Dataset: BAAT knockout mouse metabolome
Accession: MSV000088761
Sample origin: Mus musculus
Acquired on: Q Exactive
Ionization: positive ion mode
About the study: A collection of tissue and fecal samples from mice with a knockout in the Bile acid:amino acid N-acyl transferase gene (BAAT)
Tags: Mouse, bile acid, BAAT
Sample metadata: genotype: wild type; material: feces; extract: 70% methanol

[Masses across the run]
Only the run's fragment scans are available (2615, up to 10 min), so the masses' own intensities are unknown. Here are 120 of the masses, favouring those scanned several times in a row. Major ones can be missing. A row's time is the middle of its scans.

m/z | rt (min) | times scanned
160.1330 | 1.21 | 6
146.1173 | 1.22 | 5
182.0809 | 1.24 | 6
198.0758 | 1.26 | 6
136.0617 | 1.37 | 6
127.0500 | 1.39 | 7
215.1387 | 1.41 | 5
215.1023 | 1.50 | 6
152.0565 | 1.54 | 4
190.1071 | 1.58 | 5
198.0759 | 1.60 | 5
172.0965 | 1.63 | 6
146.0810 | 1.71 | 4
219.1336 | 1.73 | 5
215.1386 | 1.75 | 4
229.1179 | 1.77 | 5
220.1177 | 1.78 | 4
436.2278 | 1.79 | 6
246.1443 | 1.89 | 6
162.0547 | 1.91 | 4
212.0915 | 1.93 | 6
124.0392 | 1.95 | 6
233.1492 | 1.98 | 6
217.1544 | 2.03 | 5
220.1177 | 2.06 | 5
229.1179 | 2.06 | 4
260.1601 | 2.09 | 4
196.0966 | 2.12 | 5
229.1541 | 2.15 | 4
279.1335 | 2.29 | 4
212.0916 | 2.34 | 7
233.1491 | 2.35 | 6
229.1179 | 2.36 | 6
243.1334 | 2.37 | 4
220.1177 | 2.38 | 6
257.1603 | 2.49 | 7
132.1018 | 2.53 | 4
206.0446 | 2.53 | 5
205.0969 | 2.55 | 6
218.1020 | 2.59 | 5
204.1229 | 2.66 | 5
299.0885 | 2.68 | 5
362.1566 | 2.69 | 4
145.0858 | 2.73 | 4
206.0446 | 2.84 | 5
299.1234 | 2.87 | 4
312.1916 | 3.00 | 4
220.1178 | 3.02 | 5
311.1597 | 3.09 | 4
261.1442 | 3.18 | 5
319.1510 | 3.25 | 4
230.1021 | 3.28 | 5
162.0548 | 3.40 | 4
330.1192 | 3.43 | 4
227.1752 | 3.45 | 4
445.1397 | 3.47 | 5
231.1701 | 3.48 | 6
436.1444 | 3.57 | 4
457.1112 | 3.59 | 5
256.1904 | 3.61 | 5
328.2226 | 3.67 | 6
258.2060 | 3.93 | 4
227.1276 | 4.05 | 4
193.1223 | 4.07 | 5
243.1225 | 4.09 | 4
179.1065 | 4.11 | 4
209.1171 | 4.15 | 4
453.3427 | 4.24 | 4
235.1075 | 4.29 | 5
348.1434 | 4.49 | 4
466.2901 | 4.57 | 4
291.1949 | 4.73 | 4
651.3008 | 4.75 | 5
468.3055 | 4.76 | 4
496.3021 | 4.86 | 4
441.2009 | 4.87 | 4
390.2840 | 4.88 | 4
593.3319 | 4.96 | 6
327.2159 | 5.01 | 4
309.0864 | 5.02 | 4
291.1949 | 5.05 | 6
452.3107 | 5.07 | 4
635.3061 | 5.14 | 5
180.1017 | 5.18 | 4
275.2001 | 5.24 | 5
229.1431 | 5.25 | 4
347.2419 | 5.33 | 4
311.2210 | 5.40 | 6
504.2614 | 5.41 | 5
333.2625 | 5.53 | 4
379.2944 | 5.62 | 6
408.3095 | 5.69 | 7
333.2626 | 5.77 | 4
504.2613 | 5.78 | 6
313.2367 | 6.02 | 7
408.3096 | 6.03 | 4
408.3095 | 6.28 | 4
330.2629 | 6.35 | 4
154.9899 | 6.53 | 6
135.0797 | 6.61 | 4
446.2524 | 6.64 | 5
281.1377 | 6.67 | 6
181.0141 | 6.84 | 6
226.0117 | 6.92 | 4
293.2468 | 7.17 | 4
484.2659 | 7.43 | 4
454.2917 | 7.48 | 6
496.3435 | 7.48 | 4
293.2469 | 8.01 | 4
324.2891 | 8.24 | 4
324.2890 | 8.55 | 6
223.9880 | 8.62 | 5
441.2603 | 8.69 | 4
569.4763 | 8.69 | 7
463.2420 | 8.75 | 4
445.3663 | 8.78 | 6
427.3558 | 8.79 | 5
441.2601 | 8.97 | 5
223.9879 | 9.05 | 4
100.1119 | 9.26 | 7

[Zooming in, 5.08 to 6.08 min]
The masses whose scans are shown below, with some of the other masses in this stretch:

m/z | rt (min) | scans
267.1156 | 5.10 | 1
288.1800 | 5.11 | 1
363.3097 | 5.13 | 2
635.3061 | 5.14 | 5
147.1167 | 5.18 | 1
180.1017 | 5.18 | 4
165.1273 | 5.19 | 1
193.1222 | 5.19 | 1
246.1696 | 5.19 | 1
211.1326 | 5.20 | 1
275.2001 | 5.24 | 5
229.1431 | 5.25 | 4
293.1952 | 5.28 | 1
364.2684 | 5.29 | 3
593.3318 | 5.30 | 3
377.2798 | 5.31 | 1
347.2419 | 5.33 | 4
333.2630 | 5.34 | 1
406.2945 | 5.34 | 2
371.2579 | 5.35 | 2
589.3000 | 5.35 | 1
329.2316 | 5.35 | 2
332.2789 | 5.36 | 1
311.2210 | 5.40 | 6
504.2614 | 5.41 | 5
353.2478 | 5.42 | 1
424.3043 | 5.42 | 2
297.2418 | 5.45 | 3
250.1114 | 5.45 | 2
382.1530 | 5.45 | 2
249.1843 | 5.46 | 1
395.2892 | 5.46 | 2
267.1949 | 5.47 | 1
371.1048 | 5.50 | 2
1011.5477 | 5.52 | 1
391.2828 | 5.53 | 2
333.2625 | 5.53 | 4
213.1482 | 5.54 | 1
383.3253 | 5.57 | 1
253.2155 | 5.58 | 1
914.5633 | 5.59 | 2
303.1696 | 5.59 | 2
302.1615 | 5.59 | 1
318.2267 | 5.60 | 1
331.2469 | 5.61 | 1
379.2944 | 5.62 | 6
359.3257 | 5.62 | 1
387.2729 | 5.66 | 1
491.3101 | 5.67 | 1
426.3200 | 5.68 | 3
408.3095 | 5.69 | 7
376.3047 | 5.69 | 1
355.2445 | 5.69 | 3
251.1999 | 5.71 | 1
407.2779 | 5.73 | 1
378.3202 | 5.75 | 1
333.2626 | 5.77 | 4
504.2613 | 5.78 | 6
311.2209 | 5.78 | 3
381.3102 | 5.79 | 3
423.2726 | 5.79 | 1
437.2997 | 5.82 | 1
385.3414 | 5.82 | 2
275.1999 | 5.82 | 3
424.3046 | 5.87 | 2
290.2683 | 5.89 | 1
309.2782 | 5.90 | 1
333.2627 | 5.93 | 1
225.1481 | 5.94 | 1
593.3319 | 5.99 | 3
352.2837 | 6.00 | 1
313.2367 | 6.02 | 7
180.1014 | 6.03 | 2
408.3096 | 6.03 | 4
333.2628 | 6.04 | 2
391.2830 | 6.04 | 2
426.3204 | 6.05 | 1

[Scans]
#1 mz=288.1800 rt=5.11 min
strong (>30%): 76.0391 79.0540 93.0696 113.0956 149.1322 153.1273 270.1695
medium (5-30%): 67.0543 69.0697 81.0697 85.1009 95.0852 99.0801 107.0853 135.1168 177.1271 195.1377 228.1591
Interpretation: Likely formula C14H25NO5 ([M+H]+, ion C14H26NO5+).
Peak formulas, by exact mass:
67.0543 C5H7+
69.0697 C5H9+
76.0391 C2H6NO2+
79.0540 C6H7+
81.0697 C6H9+
85.1009 C6H13+
93.0696 C7H9+
95.0852 C7H11+
99.0801 C6H11O+
107.0853 C8H11+
113.0956 C7H13O+
135.1168 C10H15+
149.1322 C11H17+
153.1273 C10H17O+
177.1271 C12H17O+
195.1377 C12H19O2+
228.1591 C12H22NO3+
270.1695 C14H24NO4+

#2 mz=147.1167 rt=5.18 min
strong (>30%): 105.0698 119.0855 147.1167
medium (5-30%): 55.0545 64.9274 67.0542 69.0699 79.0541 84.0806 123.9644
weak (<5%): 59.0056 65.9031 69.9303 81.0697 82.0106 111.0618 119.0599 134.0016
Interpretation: Ion formula C11H15+; adduct and structure open.
Peak formulas, by exact mass:
55.0545 C4H7+
67.0542 C5H7+
69.0699 C5H9+
79.0541 C6H7+
81.0697 C6H9+
105.0698 C8H9+
119.0855 C9H11+
147.1167 precursor

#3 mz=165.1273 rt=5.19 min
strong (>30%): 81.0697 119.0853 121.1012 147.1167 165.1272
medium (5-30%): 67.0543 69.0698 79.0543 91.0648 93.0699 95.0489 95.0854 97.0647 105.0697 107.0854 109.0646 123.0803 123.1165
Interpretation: Ion formula C11H17O+; adduct and structure open. May be an in-source fragment.
Peak formulas, by exact mass:
67.0543 C5H7+
69.0698 C5H9+
79.0543 C6H7+
81.0697 C6H9+
93.0699 C7H9+
95.0489 C6H7O+
95.0854 C7H11+
97.0647 C6H9O+
105.0697 C8H9+
107.0854 C8H11+
109.0646 C7H9O+
119.0853 C9H11+
121.1012 C9H13+
123.0803 C8H11O+
123.1165 C9H15+
147.1167 C11H15+
165.1272 precursor

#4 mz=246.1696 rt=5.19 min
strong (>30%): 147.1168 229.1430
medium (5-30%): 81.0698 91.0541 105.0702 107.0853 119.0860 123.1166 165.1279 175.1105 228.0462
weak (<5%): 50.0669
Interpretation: Ion formula C12H24NO4+; adduct and structure open. Class: Fatty Acyls.
Peak formulas, by exact mass:
81.0698 C6H9+
91.0541 C7H7+
105.0702 C8H9+
107.0853 C8H11+
119.0860 C9H11+
123.1166 C9H15+
147.1168 C11H15+
165.1279 C11H17O+
175.1105 C12H15O+
229.1430 C12H21O4+

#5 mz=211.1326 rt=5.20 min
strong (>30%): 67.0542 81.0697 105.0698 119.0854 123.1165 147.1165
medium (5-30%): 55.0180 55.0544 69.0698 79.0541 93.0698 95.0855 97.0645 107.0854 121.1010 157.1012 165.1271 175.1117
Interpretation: Ion formula C12H19O3+; adduct and structure open.
Peak formulas, by exact mass:
55.0180 C3H3O+
55.0544 C4H7+
67.0542 C5H7+
69.0698 C5H9+
79.0541 C6H7+
81.0697 C6H9+
93.0698 C7H9+
95.0855 C7H11+
97.0645 C6H9O+
105.0698 C8H9+
107.0854 C8H11+
119.0854 C9H11+
121.1010 C9H13+
123.1165 C9H15+
147.1165 C11H15+
157.1012 C12H13+
165.1271 C11H17O+
175.1117 C12H15O+

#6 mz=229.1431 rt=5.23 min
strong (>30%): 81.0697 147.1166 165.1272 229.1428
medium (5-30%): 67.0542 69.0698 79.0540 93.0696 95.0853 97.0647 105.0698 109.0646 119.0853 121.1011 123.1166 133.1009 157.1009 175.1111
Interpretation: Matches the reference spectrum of FA 12:2;O2: C12H20O4, ion [M+H]+.
Peak formulas, by exact mass:
67.0542 C5H7+
69.0698 C5H9+
79.0540 C6H7+
81.0697 C6H9+
93.0696 C7H9+
95.0853 C7H11+
97.0647 C6H9O+
105.0698 C8H9+
109.0646 C7H9O+
119.0853 C9H11+
121.1011 C9H13+
123.1166 C9H15+
133.1009 C10H13+
147.1166 C11H15+
157.1009 C12H13+
165.1272 C11H17O+
175.1111 C12H15O+
229.1428 precursor

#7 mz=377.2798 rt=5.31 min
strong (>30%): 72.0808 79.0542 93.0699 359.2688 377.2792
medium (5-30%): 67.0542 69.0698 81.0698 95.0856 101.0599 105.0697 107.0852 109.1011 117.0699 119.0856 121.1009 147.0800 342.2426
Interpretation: Likely formula C22H36N2O3 ([M+H]+, ion C22H37N2O3+).
Peak formulas, by exact mass:
67.0542 C5H7+
69.0698 C5H9+
72.0808 C4H10N+
79.0542 C6H7+
81.0698 C6H9+
93.0699 C7H9+
95.0856 C7H11+
101.0599 C5H9O2+
105.0697 C8H9+
107.0852 C8H11+
109.1011 C8H13+
117.0699 C9H9+
119.0856 C9H11+
121.1009 C9H13+
147.0800 C10H11O+
342.2426 C22H32NO2+
359.2688 C22H35N2O2+
377.2792 precursor

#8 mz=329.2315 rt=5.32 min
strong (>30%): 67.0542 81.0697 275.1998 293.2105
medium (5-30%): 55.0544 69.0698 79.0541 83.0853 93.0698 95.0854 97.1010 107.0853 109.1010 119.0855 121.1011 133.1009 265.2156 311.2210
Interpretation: Ion formula C18H33O5+; adduct and structure open.
Peak formulas, by exact mass:
55.0544 C4H7+
67.0542 C5H7+
69.0698 C5H9+
79.0541 C6H7+
81.0697 C6H9+
83.0853 C6H11+
93.0698 C7H9+
95.0854 C7H11+
97.1010 C7H13+
107.0853 C8H11+
109.1010 C8H13+
119.0855 C9H11+
121.1011 C9H13+
133.1009 C10H13+
265.2156 C17H29O2+
275.1998 C18H27O2+
293.2105 C18H29O3+
311.2210 C18H31O4+

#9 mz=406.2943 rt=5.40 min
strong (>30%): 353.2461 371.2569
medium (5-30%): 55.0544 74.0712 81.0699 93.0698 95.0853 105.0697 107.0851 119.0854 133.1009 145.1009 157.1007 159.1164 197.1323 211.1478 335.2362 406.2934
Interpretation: Ion formula C24H40NO4+; adduct and structure open.
Peak formulas, by exact mass:
55.0544 C4H7+
81.0699 C6H9+
93.0698 C7H9+
95.0853 C7H11+
105.0697 C8H9+
107.0851 C8H11+
119.0854 C9H11+
133.1009 C10H13+
145.1009 C11H13+
157.1007 C12H13+
159.1164 C12H15+
197.1323 C15H17+
211.1478 C16H19+
335.2362 C24H31O+
353.2461 C24H33O2+
371.2569 C24H35O3+
406.2934 precursor

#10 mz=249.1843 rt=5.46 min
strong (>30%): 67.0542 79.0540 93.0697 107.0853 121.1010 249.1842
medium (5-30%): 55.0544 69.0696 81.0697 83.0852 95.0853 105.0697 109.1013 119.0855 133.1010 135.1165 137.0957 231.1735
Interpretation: Ion formula C16H25O2+; adduct and structure open.
Peak formulas, by exact mass:
55.0544 C4H7+
67.0542 C5H7+
69.0696 C5H9+
79.0540 C6H7+
81.0697 C6H9+
83.0852 C6H11+
93.0697 C7H9+
95.0853 C7H11+
105.0697 C8H9+
107.0853 C8H11+
109.1013 C8H13+
119.0855 C9H11+
121.1010 C9H13+
133.1010 C10H13+
135.1165 C10H15+
137.0957 C9H13O+
231.1735 C16H23O+
249.1842 precursor

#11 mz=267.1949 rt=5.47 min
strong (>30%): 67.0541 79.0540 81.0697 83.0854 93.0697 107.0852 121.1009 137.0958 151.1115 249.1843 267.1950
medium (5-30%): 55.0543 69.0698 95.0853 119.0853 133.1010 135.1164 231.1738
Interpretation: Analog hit: FA 18:2;O3 | [M+H-2H2O]+ | delta -26.0157 | -C2H2. Ion formula C16H27O3+. The formula is firmer than the structure.
Peak formulas, by exact mass:
55.0543 C4H7+
67.0541 C5H7+
69.0698 C5H9+
79.0540 C6H7+
81.0697 C6H9+
83.0854 C6H11+
93.0697 C7H9+
95.0853 C7H11+
107.0852 C8H11+
119.0853 C9H11+
121.1009 C9H13+
133.1010 C10H13+
135.1164 C10H15+
137.0958 C9H13O+
151.1115 C10H15O+
231.1738 C16H23O+
249.1843 C16H25O2+
267.1950 precursor

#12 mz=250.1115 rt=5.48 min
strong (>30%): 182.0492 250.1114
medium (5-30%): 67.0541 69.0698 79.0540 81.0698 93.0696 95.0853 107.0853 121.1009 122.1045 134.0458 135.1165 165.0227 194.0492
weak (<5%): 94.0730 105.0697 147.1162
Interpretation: Likely formula C11H15N5S ([M+H]+, ion C11H16N5S+).
Peak formulas, by exact mass:
67.0541 C5H7+
69.0698 C5H9+
79.0540 C6H7+
81.0698 C6H9+
93.0696 C7H9+
95.0853 C7H11+
107.0853 C8H11+
134.0458 C5H4N5+
165.0227 C6H5N4S+
182.0492 C6H8N5S+
194.0492 C7H8N5S+
250.1114 precursor
Chance of each structure for C11H15N5S [M+H]+:
N-(3-methylbut-2-enyl)-2-methylsulfanyl-7H-purin-6-amine, CSc1nc(NCC=C(C)C)c2[nH]cnc2n1, p=52%
other, p=48%

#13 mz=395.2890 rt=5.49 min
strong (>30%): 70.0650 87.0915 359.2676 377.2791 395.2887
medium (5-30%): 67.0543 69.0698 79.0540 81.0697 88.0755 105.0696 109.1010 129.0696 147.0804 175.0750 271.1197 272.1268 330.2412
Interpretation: Ion formula C22H39N2O4+; adduct and structure open.
Peak formulas, by exact mass:
67.0543 C5H7+
69.0698 C5H9+
70.0650 C4H8N+
79.0540 C6H7+
81.0697 C6H9+
87.0915 C4H11N2+
88.0755 C4H10NO+
105.0696 C8H9+
109.1010 C8H13+
129.0696 C10H9+
147.0804 C10H11O+
175.0750 C11H11O2+
330.2412 C21H32NO2+
359.2676 C22H35N2O2+
377.2791 C22H37N2O3+
395.2887 precursor

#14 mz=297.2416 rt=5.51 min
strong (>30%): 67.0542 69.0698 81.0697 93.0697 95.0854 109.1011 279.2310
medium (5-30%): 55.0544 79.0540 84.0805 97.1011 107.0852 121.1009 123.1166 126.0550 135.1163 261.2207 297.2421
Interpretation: FA 18:2;O, C18H32O3, [M+H]+ (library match).
Peak formulas, by exact mass:
55.0544 C4H7+
67.0542 C5H7+
69.0698 C5H9+
79.0540 C6H7+
81.0697 C6H9+
93.0697 C7H9+
95.0854 C7H11+
97.1011 C7H13+
107.0852 C8H11+
109.1011 C8H13+
121.1009 C9H13+
123.1166 C9H15+
135.1163 C10H15+
261.2207 C18H29O+
279.2310 C18H31O2+
297.2421 precursor

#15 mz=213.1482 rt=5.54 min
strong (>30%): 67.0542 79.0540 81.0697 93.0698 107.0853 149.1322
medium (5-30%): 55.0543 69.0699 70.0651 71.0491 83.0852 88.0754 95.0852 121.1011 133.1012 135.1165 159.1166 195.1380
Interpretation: Level 4: C12H21O3+.
Peak formulas, by exact mass:
55.0543 C4H7+
67.0542 C5H7+
69.0699 C5H9+
71.0491 C4H7O+
79.0540 C6H7+
81.0697 C6H9+
83.0852 C6H11+
93.0698 C7H9+
95.0852 C7H11+
107.0853 C8H11+
121.1011 C9H13+
133.1012 C10H13+
135.1165 C10H15+
149.1322 C11H17+
159.1166 C12H15+
195.1380 C12H19O2+

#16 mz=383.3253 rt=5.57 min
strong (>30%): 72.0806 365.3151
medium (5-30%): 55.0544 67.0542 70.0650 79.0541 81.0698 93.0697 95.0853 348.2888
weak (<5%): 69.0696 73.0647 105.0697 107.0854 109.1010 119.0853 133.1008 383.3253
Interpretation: Likely formula C22H42N2O3 ([M+H]+, ion C22H43N2O3+).
Peak formulas, by exact mass:
55.0544 C4H7+
67.0542 C5H7+
69.0696 C5H9+
70.0650 C4H8N+
72.0806 C4H10N+
79.0541 C6H7+
81.0698 C6H9+
93.0697 C7H9+
95.0853 C7H11+
105.0697 C8H9+
109.1010 C8H13+
119.0853 C9H11+
348.2888 C22H38NO2+
365.3151 C22H41N2O2+
383.3253 precursor

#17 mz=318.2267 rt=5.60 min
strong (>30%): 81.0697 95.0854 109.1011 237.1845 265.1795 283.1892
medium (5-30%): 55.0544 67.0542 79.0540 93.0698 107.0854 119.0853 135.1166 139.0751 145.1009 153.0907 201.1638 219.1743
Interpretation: Likely formula C16H28O5 ([M+NH4]+, ion C16H32NO5+).
Peak formulas, by exact mass:
55.0544 C4H7+
67.0542 C5H7+
79.0540 C6H7+
81.0697 C6H9+
93.0698 C7H9+
95.0854 C7H11+
107.0854 C8H11+
109.1011 C8H13+
119.0853 C9H11+
135.1166 C10H15+
139.0751 C8H11O2+
145.1009 C11H13+
153.0907 C9H13O2+
201.1638 C15H21+
219.1743 C15H23O+
237.1845 C15H25O2+
265.1795 C16H25O3+
283.1892 C16H27O4+

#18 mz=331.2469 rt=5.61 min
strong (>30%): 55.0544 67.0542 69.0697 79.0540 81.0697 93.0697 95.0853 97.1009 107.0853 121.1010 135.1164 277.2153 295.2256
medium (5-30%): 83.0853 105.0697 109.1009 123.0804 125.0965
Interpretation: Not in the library, but it fragments like FA 18:2;O offset by +34.0055 = +H2O2. Likely C18H34O5, observed as [M+H]+. Suggests two hydroxyls across a double bond. The scaffold is a hypothesis.
Peak formulas, by exact mass:
55.0544 C4H7+
67.0542 C5H7+
69.0697 C5H9+
79.0540 C6H7+
81.0697 C6H9+
83.0853 C6H11+
93.0697 C7H9+
95.0853 C7H11+
97.1009 C7H13+
105.0697 C8H9+
107.0853 C8H11+
109.1009 C8H13+
121.1010 C9H13+
125.0965 C8H13O+
135.1164 C10H15+
277.2153 C18H29O2+
295.2256 C18H31O3+

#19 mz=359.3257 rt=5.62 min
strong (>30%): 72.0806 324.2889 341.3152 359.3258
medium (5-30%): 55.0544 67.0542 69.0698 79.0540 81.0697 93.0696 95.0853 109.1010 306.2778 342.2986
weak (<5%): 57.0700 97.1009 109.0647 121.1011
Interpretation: Likely formula C20H42N2O3 ([M+H]+, ion C20H43N2O3+).
Peak formulas, by exact mass:
55.0544 C4H7+
57.0700 C4H9+
67.0542 C5H7+
69.0698 C5H9+
72.0806 C4H10N+
79.0540 C6H7+
81.0697 C6H9+
93.0696 C7H9+
95.0853 C7H11+
97.1009 C7H13+
109.0647 C7H9O+
109.1010 C8H13+
121.1011 C9H13+
306.2778 C20H36NO+
324.2889 C20H38NO2+
341.3152 C20H41N2O2+
342.2986 C20H40NO3+
359.3258 precursor
Chance of each structure for C20H42N2O3 [M+H]+:
NCCCCNC(=O)CCCCCCCCC(O)CCCCCCO (in silico), p=9%
NCCCCNC(=O)CCCCCCCC(O)CCCCCCCO (in silico), p=7%
other, p=84%

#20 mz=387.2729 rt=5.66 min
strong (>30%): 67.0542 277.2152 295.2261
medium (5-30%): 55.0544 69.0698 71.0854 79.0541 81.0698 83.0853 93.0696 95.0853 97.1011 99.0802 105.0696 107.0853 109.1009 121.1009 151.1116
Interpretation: Likely formula C21H38O6 ([M+H]+, ion C21H39O6+).
Peak formulas, by exact mass:
55.0544 C4H7+
67.0542 C5H7+
69.0698 C5H9+
71.0854 C5H11+
79.0541 C6H7+
81.0698 C6H9+
83.0853 C6H11+
93.0696 C7H9+
95.0853 C7H11+
97.1011 C7H13+
99.0802 C6H11O+
105.0696 C8H9+
107.0853 C8H11+
109.1009 C8H13+
121.1009 C9H13+
151.1116 C10H15O+
277.2152 C18H29O2+
295.2261 C18H31O3+

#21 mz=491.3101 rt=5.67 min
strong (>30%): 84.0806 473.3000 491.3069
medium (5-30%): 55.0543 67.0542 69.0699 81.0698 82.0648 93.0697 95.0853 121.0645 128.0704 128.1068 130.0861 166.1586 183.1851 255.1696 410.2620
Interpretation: Ion formula C27H43N2O6+; adduct and structure open.
Peak formulas, by exact mass:
55.0543 C4H7+
67.0542 C5H7+
69.0699 C5H9+
81.0698 C6H9+
82.0648 C5H8N+
84.0806 C5H10N+
93.0697 C7H9+
95.0853 C7H11+
121.0645 C8H9O+
128.0704 C6H10NO2+
128.1068 C7H14NO+
130.0861 C6H12NO2+
166.1586 C11H20N+
183.1851 C11H23N2+
255.1696 C13H23N2O3+
473.3000 C27H41N2O5+
491.3069 precursor

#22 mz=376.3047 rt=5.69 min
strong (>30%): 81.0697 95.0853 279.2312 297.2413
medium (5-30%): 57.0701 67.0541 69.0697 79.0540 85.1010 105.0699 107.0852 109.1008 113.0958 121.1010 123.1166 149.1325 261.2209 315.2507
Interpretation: Likely formula C20H38O5 ([M+NH4]+, ion C20H42NO5+). Class: Fatty Acyls.
Peak formulas, by exact mass:
57.0701 C4H9+
67.0541 C5H7+
69.0697 C5H9+
79.0540 C6H7+
81.0697 C6H9+
85.1010 C6H13+
95.0853 C7H11+
105.0699 C8H9+
107.0852 C8H11+
109.1008 C8H13+
113.0958 C7H13O+
121.1010 C9H13+
123.1166 C9H15+
149.1325 C11H17+
261.2209 C18H29O+
279.2312 C18H31O2+
297.2413 C18H33O3+

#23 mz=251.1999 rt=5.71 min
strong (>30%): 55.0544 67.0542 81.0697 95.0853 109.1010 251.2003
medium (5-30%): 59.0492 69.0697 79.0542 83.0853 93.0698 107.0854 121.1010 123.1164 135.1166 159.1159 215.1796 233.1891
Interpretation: Ion formula C16H27O2+; adduct and structure open. Class: Fatty Acyls.
Peak formulas, by exact mass:
55.0544 C4H7+
59.0492 C3H7O+
67.0542 C5H7+
69.0697 C5H9+
79.0542 C6H7+
81.0697 C6H9+
83.0853 C6H11+
93.0698 C7H9+
95.0853 C7H11+
107.0854 C8H11+
109.1010 C8H13+
121.1010 C9H13+
123.1164 C9H15+
135.1166 C10H15+
215.1796 C16H23+
233.1891 C16H25O+
251.2003 precursor

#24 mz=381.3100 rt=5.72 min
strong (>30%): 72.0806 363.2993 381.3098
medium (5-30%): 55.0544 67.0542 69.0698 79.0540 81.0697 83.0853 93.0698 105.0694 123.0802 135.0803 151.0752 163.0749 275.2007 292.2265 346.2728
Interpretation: Ion formula probably C22H41N2O3+.
Peak formulas, by exact mass:
55.0544 C4H7+
67.0542 C5H7+
69.0698 C5H9+
72.0806 C4H10N+
79.0540 C6H7+
81.0697 C6H9+
83.0853 C6H11+
93.0698 C7H9+
105.0694 C8H9+
123.0802 C8H11O+
135.0803 C9H11O+
151.0752 C9H11O2+
163.0749 C10H11O2+
292.2265 C18H30NO2+
346.2728 C22H36NO2+
363.2993 C22H39N2O2+
381.3098 precursor

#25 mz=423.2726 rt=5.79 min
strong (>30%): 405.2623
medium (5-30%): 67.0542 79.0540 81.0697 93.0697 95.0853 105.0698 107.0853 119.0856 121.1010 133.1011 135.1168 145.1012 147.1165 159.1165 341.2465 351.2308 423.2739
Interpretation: Likely formula C24H38O6 ([M+H]+, ion C24H39O6+).
Peak formulas, by exact mass:
67.0542 C5H7+
79.0540 C6H7+
81.0697 C6H9+
93.0697 C7H9+
95.0853 C7H11+
105.0698 C8H9+
107.0853 C8H11+
119.0856 C9H11+
121.1010 C9H13+
133.1011 C10H13+
135.1168 C10H15+
145.1012 C11H13+
147.1165 C11H15+
159.1165 C12H15+
341.2465 C23H33O2+
351.2308 C24H31O2+
405.2623 C24H37O5+
423.2739 precursor

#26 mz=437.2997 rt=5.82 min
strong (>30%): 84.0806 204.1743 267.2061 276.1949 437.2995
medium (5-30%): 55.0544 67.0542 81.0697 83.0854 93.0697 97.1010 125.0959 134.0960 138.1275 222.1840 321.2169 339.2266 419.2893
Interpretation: Likely formula C24H40N2O5 ([M+H]+, ion C24H41N2O5+).
Peak formulas, by exact mass:
55.0544 C4H7+
67.0542 C5H7+
81.0697 C6H9+
83.0854 C6H11+
84.0806 C5H10N+
93.0697 C7H9+
97.1010 C7H13+
125.0959 C8H13O+
134.0960 C9H12N+
138.1275 C9H16N+
204.1743 C14H22N+
222.1840 C14H24NO+
267.2061 C15H27N2O2+
276.1949 C17H26NO2+
321.2169 C18H29N2O3+
339.2266 C18H31N2O4+
419.2893 C24H39N2O4+
437.2995 precursor

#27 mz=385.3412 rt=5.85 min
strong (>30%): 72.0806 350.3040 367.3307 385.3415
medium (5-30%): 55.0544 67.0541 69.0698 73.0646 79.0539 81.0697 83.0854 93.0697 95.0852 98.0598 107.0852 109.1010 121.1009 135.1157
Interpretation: Likely formula C22H44N2O3 ([M+H]+, ion C22H45N2O3+).
Peak formulas, by exact mass:
55.0544 C4H7+
67.0541 C5H7+
69.0698 C5H9+
72.0806 C4H10N+
73.0646 C4H9O+
79.0539 C6H7+
81.0697 C6H9+
83.0854 C6H11+
93.0697 C7H9+
95.0852 C7H11+
98.0598 C5H8NO+
107.0852 C8H11+
109.1010 C8H13+
121.1009 C9H13+
135.1157 C10H15+
350.3040 C22H40NO2+
367.3307 C22H43N2O2+
385.3415 precursor

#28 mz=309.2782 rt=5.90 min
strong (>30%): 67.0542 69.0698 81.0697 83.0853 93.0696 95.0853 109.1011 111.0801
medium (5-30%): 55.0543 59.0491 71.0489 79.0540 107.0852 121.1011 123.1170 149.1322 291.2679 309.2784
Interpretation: Ion formula C20H37O2+; adduct and structure open.
Peak formulas, by exact mass:
55.0543 C4H7+
59.0491 C3H7O+
67.0542 C5H7+
69.0698 C5H9+
71.0489 C4H7O+
79.0540 C6H7+
81.0697 C6H9+
83.0853 C6H11+
93.0696 C7H9+
95.0853 C7H11+
107.0852 C8H11+
109.1011 C8H13+
111.0801 C7H11O+
121.1011 C9H13+
123.1170 C9H15+
149.1322 C11H17+
291.2679 C20H35O+
309.2784 precursor

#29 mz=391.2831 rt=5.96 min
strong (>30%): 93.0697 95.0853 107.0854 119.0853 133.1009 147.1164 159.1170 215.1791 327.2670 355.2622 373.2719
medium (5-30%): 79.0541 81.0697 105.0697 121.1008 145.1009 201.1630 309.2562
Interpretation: Ion formula C24H39O4+; adduct and structure open. Class: Steroids and steroid derivatives.
Peak formulas, by exact mass:
79.0541 C6H7+
81.0697 C6H9+
93.0697 C7H9+
95.0853 C7H11+
105.0697 C8H9+
107.0854 C8H11+
119.0853 C9H11+
121.1008 C9H13+
133.1009 C10H13+
145.1009 C11H13+
147.1164 C11H15+
159.1170 C12H15+
201.1630 C15H21+
215.1791 C16H23+
309.2562 C23H33+
327.2670 C23H35O+
355.2622 C24H35O2+
373.2719 C24H37O3+

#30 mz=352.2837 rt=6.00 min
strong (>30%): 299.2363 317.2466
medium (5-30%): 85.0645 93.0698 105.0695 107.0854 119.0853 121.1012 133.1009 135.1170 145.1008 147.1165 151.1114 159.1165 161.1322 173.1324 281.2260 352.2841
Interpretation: Likely formula C21H34O3 ([M+NH4]+, ion C21H38NO3+).
Peak formulas, by exact mass:
85.0645 C5H9O+
93.0698 C7H9+
105.0695 C8H9+
107.0854 C8H11+
119.0853 C9H11+
121.1012 C9H13+
133.1009 C10H13+
135.1170 C10H15+
145.1008 C11H13+
147.1165 C11H15+
151.1114 C10H15O+
159.1165 C12H15+
161.1322 C12H17+
173.1324 C13H17+
281.2260 C21H29+
299.2363 C21H31O+
317.2466 C21H33O2+
352.2841 precursor
Chance of each structure for C21H34O3 [M+NH4]+:
5alpha-pregnan-3alpha,11beta-diol-20-one, CC(=O)C1CCC2C3CCC4CC(O)CCC4(C)C3C(O)CC12C, p=14%
CC(=O)C1CCC2C3CC(O)C4CC(O)CCC4(C)C3CCC12C, p=10%
3alpha,12alpha-Dihydroxy-5beta-pregnan-20-one, CC(=O)C1CCC2C3CCC4CC(O)CCC4(C)C3CC(O)C12C, p=4%
CC(=O)C1(O)CCC2C3CCC4CC(O)CCC4(C)C3CCC21C, p=4%
other, p=68%

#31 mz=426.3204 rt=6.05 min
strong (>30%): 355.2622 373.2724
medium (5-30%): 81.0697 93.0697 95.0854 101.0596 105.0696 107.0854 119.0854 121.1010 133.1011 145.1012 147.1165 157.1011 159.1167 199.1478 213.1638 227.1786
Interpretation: [M+NH4]+, C24H40O5, CC(CCC(=O)O)C1CCC2C3C(O)CC4CC(O)CCC4(C)C3CC(O)C12C, cholic acid [level 2].
Peak formulas, by exact mass:
81.0697 C6H9+
93.0697 C7H9+
95.0854 C7H11+
101.0596 C5H9O2+
105.0696 C8H9+
107.0854 C8H11+
119.0854 C9H11+
121.1010 C9H13+
133.1011 C10H13+
145.1012 C11H13+
147.1165 C11H15+
157.1011 C12H13+
159.1167 C12H15+
199.1478 C15H19+
213.1638 C16H21+
227.1786 C17H23+
355.2622 C24H35O2+
373.2724 C24H37O3+

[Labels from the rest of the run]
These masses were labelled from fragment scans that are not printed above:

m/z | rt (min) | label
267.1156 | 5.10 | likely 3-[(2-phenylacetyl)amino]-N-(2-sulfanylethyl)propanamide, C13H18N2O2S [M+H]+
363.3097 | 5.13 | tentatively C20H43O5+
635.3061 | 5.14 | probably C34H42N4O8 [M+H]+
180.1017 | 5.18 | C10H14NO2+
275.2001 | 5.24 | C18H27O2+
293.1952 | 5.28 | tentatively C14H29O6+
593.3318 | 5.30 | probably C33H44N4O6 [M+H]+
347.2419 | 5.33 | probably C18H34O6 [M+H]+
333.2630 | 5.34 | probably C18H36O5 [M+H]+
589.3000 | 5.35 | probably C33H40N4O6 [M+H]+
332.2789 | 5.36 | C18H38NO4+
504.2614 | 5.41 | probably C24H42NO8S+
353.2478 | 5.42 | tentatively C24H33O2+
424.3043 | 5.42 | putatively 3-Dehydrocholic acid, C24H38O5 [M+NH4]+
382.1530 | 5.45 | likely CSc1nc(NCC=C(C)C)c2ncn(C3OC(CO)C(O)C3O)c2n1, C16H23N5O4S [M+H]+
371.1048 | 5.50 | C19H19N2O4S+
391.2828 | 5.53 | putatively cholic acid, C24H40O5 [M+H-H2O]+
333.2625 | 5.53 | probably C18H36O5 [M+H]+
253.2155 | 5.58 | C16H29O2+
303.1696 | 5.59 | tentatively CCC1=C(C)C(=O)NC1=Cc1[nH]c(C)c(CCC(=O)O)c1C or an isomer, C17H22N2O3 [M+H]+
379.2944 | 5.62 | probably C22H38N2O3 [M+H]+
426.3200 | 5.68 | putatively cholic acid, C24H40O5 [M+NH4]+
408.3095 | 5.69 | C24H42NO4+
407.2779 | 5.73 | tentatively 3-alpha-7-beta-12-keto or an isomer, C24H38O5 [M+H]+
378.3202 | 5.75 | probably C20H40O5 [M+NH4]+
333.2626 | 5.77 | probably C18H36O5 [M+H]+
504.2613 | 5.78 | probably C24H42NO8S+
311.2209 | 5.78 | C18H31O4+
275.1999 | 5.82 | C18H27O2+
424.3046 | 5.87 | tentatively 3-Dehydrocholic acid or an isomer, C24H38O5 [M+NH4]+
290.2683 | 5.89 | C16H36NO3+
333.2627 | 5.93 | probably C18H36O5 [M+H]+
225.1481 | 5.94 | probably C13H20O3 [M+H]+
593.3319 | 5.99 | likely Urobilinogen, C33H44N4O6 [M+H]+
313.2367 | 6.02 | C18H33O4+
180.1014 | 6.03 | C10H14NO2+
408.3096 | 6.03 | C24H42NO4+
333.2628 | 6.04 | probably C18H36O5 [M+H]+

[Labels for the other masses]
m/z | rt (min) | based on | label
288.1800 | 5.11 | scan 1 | probably C14H25NO5 [M+H]+
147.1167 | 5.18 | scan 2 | C11H15+
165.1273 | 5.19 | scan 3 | C11H17O+
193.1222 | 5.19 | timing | probably [M+H-2H2O]+ of the molecule that gives 229.1431 (putatively FA 12:2;O2)
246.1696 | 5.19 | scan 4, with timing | probably [M+NH4]+ of the molecule that gives 229.1431 (putatively FA 12:2;O2)
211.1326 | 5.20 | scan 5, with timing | probably [M+H-H2O]+ of the molecule that gives 229.1431 (putatively FA 12:2;O2)
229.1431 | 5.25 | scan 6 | putatively FA 12:2;O2, C12H20O4 [M+H]+
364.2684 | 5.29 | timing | probably [M+NH4]+ of the molecule that gives 347.2419 (C18H34O6)
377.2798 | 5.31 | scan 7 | probably C22H36N2O3 [M+H]+
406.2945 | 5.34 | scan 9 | C24H40NO4+
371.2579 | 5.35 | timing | probably [M+H-2H2O]+ of the molecule that gives 424.3043 (putatively 3-Dehydrocholic acid)
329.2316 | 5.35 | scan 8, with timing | probably [M+H-H2O]+ of the molecule that gives 347.2419 (C18H34O6)
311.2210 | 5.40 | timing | probably [M+H-2H2O]+ of the molecule that gives 347.2419 (C18H34O6)
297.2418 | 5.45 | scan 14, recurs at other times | putatively FA 18:2;O, C18H32O3 [M+H]+ (perhaps background, or a peak's tail)
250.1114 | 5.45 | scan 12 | probably C11H15N5S [M+H]+
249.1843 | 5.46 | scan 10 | C16H25O2+
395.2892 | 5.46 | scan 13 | C22H39N2O4+
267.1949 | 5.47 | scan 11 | C16H27O3+
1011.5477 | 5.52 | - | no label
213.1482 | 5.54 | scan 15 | C12H21O3+
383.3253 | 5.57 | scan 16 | probably C22H42N2O3 [M+H]+
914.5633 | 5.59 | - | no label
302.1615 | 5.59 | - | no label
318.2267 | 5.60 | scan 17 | probably C16H28O5 [M+NH4]+
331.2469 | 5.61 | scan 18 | probably C18H34O5 [M+H]+
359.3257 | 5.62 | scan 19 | probably C20H42N2O3 [M+H]+
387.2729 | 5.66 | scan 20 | probably C21H38O6 [M+H]+
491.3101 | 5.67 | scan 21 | C27H43N2O6+
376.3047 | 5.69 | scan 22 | probably C20H38O5 [M+NH4]+
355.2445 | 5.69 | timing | probably [M+Na]+ of the molecule that gives 333.2626 (C18H36O5)
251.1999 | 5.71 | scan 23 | C16H27O2+
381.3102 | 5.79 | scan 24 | tentatively C22H41N2O3+
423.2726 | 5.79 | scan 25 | probably C24H38O6 [M+H]+
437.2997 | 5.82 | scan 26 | probably C24H40N2O5 [M+H]+
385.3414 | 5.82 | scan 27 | probably C22H44N2O3 [M+H]+
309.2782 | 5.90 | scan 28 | C20H37O2+
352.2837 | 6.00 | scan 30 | probably C21H34O3 [M+NH4]+
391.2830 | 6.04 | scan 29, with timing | probably [M+H-H2O]+ of the molecule that gives 426.3204 (putatively cholic acid)
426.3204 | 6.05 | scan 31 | putatively cholic acid, C24H40O5 [M+NH4]+

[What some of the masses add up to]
- At 5.25 min, 4 masses probably come from one molecule, putatively FA 12:2;O2 (C12H20O4): 229.1431 [M+H]+, 246.1696 [M+NH4]+, 211.1326 [M+H-H2O]+ and 193.1222 [M+H-2H2O]+.
- At 5.33 min, 4 masses probably come from one molecule, C18H34O6: 347.2419 [M+H]+, 364.2684 [M+NH4]+, 329.2316 [M+H-H2O]+ and 311.2210 [M+H-2H2O]+.
- At 5.42 min, 2 masses probably come from one molecule, putatively 3-Dehydrocholic acid (C24H38O5): 424.3043 [M+NH4]+ and 371.2579 [M+H-2H2O]+.
- At 5.77 min, 2 masses probably come from one molecule, C18H36O5: 333.2626 [M+H]+ and 355.2445 [M+Na]+.
- At 6.05 min, 2 masses probably come from one molecule, putatively cholic acid (C24H40O5): 426.3204 [M+NH4]+ and 391.2830 [M+H-H2O]+.